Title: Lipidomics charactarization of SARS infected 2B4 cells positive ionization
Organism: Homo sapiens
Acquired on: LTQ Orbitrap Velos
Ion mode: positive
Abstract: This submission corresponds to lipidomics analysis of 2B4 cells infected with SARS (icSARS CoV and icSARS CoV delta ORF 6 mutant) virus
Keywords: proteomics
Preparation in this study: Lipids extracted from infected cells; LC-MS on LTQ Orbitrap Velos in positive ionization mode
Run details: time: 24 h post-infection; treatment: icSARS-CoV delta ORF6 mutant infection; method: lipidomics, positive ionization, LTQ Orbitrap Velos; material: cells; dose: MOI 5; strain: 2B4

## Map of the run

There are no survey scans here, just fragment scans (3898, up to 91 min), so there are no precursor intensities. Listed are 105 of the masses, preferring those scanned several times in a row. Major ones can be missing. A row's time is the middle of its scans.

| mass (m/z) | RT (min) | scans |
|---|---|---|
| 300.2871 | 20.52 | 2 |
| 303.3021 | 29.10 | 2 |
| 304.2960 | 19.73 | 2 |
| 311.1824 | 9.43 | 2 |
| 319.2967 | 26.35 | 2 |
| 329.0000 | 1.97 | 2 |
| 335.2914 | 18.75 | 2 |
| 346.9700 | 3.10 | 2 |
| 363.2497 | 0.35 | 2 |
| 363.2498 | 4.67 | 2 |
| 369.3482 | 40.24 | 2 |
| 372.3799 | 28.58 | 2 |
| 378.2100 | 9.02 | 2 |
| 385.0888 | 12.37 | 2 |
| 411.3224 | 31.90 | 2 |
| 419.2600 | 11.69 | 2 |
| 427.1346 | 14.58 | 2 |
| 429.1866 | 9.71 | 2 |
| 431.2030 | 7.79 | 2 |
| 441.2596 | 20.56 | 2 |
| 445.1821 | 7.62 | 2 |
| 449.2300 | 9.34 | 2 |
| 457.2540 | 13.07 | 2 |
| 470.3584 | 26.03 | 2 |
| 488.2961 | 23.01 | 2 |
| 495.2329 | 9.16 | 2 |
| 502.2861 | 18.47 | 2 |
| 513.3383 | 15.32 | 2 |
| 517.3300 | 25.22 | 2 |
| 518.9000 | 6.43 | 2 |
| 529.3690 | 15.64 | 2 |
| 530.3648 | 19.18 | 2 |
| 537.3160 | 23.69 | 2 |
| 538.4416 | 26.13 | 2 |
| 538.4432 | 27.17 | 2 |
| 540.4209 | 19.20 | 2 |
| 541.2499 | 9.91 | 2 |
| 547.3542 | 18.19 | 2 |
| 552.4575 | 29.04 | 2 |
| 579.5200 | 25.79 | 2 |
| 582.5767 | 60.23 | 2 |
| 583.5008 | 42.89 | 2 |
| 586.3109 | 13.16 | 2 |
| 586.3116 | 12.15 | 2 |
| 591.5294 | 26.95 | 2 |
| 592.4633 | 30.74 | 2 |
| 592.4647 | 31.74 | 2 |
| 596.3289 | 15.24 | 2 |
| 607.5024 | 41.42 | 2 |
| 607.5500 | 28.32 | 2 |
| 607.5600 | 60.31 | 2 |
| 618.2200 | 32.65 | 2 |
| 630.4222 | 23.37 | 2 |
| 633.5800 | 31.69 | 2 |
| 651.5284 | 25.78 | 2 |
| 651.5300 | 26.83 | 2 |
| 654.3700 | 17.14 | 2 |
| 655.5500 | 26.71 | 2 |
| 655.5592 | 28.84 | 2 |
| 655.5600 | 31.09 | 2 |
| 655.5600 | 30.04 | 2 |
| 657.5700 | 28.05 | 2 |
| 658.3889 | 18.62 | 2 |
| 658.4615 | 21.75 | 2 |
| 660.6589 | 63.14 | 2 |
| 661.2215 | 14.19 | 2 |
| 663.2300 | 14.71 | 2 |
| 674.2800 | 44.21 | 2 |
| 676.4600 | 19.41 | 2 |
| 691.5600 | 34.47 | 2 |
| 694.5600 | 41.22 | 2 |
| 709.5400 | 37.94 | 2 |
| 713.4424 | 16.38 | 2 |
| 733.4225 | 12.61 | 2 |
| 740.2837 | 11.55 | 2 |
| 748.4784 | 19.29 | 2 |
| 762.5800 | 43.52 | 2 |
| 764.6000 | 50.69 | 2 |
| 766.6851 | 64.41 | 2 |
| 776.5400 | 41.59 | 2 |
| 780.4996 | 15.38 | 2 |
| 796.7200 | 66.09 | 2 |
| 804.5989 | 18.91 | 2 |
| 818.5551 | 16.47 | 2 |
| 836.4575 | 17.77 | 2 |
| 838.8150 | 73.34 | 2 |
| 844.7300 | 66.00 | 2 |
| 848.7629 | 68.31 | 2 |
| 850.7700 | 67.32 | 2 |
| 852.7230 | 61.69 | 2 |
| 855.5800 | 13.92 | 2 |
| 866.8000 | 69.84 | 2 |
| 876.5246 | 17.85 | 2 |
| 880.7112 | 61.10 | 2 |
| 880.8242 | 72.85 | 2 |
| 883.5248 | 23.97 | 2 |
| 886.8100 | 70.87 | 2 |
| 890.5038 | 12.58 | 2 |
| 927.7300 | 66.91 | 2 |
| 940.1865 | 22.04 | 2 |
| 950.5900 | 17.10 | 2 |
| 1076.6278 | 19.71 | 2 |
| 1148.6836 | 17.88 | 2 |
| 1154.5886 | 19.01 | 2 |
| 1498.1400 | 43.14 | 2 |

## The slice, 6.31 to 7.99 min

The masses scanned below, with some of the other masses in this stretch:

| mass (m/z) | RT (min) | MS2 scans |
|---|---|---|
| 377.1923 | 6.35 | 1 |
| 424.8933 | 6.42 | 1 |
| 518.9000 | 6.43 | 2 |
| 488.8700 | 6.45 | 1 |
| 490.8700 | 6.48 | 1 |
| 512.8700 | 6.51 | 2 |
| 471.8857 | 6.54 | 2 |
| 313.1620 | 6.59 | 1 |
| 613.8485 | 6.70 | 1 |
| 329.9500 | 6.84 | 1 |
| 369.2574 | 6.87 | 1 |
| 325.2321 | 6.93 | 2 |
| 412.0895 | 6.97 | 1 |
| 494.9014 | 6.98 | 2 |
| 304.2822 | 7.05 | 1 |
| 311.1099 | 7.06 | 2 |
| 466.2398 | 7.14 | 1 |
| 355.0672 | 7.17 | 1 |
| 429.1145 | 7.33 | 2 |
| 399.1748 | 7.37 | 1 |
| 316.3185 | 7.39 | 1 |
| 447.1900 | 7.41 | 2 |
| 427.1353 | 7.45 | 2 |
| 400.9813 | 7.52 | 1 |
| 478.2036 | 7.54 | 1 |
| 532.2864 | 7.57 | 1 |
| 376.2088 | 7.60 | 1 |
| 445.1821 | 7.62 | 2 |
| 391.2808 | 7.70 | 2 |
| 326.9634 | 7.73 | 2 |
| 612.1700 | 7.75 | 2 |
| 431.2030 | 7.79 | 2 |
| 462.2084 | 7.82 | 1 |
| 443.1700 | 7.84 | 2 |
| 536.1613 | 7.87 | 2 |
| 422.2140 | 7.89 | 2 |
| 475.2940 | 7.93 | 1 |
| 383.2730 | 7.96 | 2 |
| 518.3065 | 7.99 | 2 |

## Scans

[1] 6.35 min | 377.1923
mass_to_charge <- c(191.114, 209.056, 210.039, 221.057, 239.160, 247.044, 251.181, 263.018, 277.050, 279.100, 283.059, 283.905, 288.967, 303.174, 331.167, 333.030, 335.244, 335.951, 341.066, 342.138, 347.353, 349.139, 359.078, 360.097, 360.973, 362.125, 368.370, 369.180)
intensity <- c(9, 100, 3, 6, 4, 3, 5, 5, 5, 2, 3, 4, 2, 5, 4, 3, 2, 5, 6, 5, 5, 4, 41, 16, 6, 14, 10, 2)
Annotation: Best ion formula, uncertain: C21H29O6+. Another ion of the same compound would help confirm this. Some main peaks are unassigned, so the spectrum may be mixed.

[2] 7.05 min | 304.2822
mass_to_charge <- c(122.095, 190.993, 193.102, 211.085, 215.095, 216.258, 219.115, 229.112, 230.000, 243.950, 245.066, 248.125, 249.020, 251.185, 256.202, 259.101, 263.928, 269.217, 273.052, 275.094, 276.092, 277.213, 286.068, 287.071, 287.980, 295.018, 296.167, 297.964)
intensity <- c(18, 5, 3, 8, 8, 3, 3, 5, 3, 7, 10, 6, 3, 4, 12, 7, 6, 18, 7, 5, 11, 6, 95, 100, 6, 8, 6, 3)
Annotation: Composition C17H38NO3+; not identified further. This scan alone may not settle the call. Some main peaks are unassigned, so the spectrum may be mixed.

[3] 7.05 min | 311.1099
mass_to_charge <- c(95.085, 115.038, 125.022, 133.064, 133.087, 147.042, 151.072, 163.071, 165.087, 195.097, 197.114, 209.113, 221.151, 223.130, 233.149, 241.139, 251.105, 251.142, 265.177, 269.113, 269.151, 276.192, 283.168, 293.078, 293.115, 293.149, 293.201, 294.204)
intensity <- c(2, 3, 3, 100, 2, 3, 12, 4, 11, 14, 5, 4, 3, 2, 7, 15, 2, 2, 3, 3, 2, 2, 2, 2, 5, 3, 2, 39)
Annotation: Best ion formula, uncertain: C16H15N4O3+. This scan alone may not settle the call.
Peaks: m/z 133.064 C9H9O+; m/z 151.072 C7H9N3O+•

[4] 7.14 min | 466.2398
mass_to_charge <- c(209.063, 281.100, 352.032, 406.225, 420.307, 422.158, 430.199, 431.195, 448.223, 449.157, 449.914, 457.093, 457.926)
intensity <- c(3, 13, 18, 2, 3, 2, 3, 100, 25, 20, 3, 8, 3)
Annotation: Best ion formula, uncertain: C24H36NO8+. This scan alone may not settle the call.

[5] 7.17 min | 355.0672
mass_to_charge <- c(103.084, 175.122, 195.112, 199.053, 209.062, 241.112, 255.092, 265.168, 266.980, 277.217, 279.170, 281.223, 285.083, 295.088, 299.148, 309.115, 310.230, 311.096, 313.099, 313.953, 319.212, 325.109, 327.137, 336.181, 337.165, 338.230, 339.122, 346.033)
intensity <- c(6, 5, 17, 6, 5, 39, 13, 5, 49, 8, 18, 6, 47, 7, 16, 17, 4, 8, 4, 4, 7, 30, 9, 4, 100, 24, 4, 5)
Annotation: Reads as siloxane background ion. This scan alone may not settle the call.

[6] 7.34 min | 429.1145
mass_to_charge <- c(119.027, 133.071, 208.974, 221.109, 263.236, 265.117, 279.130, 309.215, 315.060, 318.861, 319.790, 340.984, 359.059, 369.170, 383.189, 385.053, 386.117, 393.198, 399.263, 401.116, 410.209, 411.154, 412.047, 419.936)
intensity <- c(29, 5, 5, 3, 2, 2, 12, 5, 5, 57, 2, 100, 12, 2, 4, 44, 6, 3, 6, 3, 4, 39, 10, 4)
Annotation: Best ion formula, uncertain: C22H21O9+. This scan alone may not settle the call. Some main peaks are unassigned, so the spectrum may be mixed.

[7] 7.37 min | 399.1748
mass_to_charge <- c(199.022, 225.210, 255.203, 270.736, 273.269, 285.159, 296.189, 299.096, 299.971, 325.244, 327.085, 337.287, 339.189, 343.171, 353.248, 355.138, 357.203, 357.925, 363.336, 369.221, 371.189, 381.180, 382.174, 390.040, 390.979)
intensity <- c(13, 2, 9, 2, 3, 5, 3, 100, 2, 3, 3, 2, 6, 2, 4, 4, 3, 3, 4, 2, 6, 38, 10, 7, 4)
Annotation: Best ion formula, uncertain: C21H28NaO6+. Another ion of the same compound would help confirm this. Some main peaks are unassigned, so the spectrum may be mixed.

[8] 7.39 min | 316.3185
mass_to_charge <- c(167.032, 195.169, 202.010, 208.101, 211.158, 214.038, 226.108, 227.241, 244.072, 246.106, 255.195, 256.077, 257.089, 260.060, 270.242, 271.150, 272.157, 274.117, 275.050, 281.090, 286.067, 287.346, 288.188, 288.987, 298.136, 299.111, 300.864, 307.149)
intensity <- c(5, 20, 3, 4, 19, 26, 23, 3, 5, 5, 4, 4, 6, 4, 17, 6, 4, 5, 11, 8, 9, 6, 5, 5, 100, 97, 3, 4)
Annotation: Best ion formula, uncertain: C19H42NO2+. Some main peaks are unassigned, so the spectrum may be mixed.

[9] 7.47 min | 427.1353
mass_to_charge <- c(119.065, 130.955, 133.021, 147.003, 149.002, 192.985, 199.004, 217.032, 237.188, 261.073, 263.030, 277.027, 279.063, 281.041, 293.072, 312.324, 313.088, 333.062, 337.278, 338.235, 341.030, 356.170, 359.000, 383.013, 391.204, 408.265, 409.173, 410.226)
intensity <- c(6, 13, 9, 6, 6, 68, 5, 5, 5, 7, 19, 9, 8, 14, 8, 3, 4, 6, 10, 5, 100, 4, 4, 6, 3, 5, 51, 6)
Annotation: Best ion formula, uncertain: C23H23O8+. This scan alone may not settle the call. Some main peaks are unassigned, so the spectrum may be mixed.

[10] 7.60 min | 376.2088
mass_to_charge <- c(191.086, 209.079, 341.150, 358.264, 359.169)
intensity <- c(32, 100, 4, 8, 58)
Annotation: Likely Bisphenol A (2,3-dihydroxypropyl) glycidyl ether, CC(C)(c1ccc(OCC(O)CO)cc1)c1ccc(OCC2CO2)cc1 (C21H26O5, [M+NH4]+). Likely class: Benzene and substituted derivatives. This scan alone may not settle the call.
Candidates for C21H26O5 [M+NH4]+, with the chance of each: Bisphenol A (2,3-dihydroxypropyl) glycidyl ether, CC(C)(c1ccc(OCC(O)CO)cc1)c1ccc(OCC2CO2)cc1 0.76; other 0.24
Peaks: m/z 209.079 C11H13O4+

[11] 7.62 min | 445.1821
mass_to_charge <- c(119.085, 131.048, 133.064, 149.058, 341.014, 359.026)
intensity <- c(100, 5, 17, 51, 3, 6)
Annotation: Likely formula C24H28O8 ([M+H]+, ion C24H29O8+).
Peaks: m/z 119.085 C9H11+; m/z 131.048 C9H7O+; m/z 133.064 C9H9O+; m/z 149.058 C9H9O2+

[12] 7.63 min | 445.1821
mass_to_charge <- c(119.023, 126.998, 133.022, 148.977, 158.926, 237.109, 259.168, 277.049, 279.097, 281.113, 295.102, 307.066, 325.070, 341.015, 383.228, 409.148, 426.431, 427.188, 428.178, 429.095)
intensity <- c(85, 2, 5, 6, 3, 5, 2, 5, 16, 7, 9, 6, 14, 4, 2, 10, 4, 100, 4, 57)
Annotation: Composition C24H29O8+; not identified further. This scan alone may not settle the call. Some main peaks are unassigned, so the spectrum may be mixed.

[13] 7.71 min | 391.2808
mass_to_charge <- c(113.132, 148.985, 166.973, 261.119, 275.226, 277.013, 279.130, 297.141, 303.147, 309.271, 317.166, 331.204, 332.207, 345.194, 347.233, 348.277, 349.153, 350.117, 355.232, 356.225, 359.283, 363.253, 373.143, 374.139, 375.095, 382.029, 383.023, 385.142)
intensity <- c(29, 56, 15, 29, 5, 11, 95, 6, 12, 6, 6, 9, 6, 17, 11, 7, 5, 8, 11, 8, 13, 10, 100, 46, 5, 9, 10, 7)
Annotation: Best ion formula, uncertain: C24H39O4+. Some main peaks are unassigned, so the spectrum may be mixed.

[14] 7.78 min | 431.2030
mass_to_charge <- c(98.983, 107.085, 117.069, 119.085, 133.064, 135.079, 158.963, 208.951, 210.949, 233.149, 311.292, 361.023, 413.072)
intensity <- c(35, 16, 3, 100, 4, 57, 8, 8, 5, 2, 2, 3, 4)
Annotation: Composition C24H31O7+; not identified further.
Peaks: m/z 107.085 C8H11+; m/z 119.085 C9H11+; m/z 133.064 C9H9O+; m/z 135.079 C9H11O+

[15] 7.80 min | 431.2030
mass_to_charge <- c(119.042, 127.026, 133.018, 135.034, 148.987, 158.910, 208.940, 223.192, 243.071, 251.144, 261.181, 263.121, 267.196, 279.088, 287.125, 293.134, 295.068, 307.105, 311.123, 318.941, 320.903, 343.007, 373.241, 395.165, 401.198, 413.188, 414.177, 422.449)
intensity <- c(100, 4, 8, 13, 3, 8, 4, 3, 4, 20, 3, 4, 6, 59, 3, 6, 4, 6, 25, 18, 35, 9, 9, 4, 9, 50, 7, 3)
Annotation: Best ion formula, uncertain: C24H31O7+. This scan alone may not settle the call. Some main peaks are unassigned, so the spectrum may be mixed.

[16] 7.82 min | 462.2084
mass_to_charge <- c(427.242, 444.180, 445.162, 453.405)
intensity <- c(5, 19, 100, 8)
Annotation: Best ion formula, uncertain: C24H32NO8+. Another ion of the same compound would help confirm this. Some main peaks are unassigned, so the spectrum may be mixed.

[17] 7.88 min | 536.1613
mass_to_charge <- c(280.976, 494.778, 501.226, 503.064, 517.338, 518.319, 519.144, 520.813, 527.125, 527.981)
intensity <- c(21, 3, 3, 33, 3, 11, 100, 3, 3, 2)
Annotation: Reads as siloxane background ion. This scan alone may not settle the call.

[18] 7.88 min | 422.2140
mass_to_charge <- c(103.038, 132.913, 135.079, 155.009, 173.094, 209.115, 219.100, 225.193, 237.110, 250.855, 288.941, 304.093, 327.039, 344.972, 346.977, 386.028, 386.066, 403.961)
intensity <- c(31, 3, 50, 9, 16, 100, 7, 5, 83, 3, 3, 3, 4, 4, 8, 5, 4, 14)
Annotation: Likely formula C22H28O7 ([M+NH4]+, ion C22H32NO7+).
Candidates for C22H28O7 [M+NH4]+, with the chance of each: CC(C)(c1ccc(OCC(O)CO)cc1)c1ccc(OCC(O)COC=O)cc1 (in silico) 0.19; CC(C)(c1ccc(OCC(O)CO)cc1)c1ccc(OCC(CO)OC=O)cc1 (in silico) 0.03; other 0.78
Peaks: m/z 103.038 C4H7O3+; m/z 135.079 C9H11O+; m/z 173.094 C12H13O+; m/z 209.115 C12H17O3+; m/z 219.100 C13H15O3+; m/z 237.110 C13H17O4+

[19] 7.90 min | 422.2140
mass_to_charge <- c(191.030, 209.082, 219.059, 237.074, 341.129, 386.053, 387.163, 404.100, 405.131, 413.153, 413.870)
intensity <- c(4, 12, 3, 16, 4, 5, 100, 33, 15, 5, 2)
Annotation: Composition C22H32NO7+; not identified further. This scan alone may not settle the call. Some main peaks are unassigned, so the spectrum may be mixed.

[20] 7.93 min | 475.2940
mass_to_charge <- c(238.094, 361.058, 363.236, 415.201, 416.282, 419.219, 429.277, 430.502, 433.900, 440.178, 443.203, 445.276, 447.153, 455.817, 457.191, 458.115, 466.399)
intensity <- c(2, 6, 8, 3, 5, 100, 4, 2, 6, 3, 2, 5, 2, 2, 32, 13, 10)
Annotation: Best ion formula, uncertain: C28H44O4P+. This scan alone may not settle the call. Some main peaks are unassigned, so the spectrum may be mixed.

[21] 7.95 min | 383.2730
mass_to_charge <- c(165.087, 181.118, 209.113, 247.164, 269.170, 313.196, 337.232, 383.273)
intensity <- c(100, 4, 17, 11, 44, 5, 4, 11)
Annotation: Formula candidates: C20H40NaO5+ 0.18.

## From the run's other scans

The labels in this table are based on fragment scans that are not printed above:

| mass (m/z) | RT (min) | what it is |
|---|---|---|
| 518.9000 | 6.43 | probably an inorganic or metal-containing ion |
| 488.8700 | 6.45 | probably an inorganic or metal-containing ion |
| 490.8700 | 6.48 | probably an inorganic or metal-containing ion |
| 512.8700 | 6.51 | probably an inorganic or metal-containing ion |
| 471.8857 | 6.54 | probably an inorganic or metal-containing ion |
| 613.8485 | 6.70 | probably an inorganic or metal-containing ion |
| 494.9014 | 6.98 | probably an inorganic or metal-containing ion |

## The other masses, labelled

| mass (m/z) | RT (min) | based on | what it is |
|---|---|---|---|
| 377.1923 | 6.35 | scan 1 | tentatively C21H29O6+ (the spectrum may be mixed) |
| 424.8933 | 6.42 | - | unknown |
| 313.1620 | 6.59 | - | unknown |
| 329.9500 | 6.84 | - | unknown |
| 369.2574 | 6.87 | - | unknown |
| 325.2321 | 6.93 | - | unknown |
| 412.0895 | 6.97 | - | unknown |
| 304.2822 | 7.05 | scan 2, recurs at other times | probably C17H38NO3+ (the spectrum may be mixed) (perhaps background, or a peak's tail) |
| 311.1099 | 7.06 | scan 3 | tentatively C16H15N4O3+ |
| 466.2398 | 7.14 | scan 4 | tentatively C24H36NO8+ |
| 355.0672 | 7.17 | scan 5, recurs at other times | probably a siloxane background ion (perhaps background, or a peak's tail) |
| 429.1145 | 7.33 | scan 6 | tentatively C22H21O9+ (the spectrum may be mixed) |
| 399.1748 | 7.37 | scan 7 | tentatively C21H28NaO6+ (the spectrum may be mixed) |
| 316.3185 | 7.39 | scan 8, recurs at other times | tentatively C19H42NO2+ (the spectrum may be mixed) (perhaps background, or a peak's tail) |
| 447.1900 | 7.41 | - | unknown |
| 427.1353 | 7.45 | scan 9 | tentatively C23H23O8+ (the spectrum may be mixed) |
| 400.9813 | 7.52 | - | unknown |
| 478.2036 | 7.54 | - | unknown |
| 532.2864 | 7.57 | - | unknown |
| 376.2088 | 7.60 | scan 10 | likely Bisphenol A (2,3-dihydroxypropyl) glycidyl ether, C21H26O5 [M+NH4]+, usually a lab contaminant |
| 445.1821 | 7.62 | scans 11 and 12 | probably C24H28O8 [M+H]+ |
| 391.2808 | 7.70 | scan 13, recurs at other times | tentatively C24H39O4+ (the spectrum may be mixed) (perhaps background, or a peak's tail) |
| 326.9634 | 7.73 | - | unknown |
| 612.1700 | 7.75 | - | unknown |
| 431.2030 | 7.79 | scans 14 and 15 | C24H31O7+ |
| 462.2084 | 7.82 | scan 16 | tentatively C24H32NO8+ (the spectrum may be mixed) |
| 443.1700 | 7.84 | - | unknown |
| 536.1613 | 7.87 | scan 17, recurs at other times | probably a siloxane background ion (perhaps background, or a peak's tail) |
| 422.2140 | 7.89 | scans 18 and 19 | probably C22H28O7 [M+NH4]+ |
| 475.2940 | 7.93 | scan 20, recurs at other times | tentatively C28H44O4P+ (the spectrum may be mixed) (perhaps background, or a peak's tail) |
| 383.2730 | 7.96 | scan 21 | unknown |
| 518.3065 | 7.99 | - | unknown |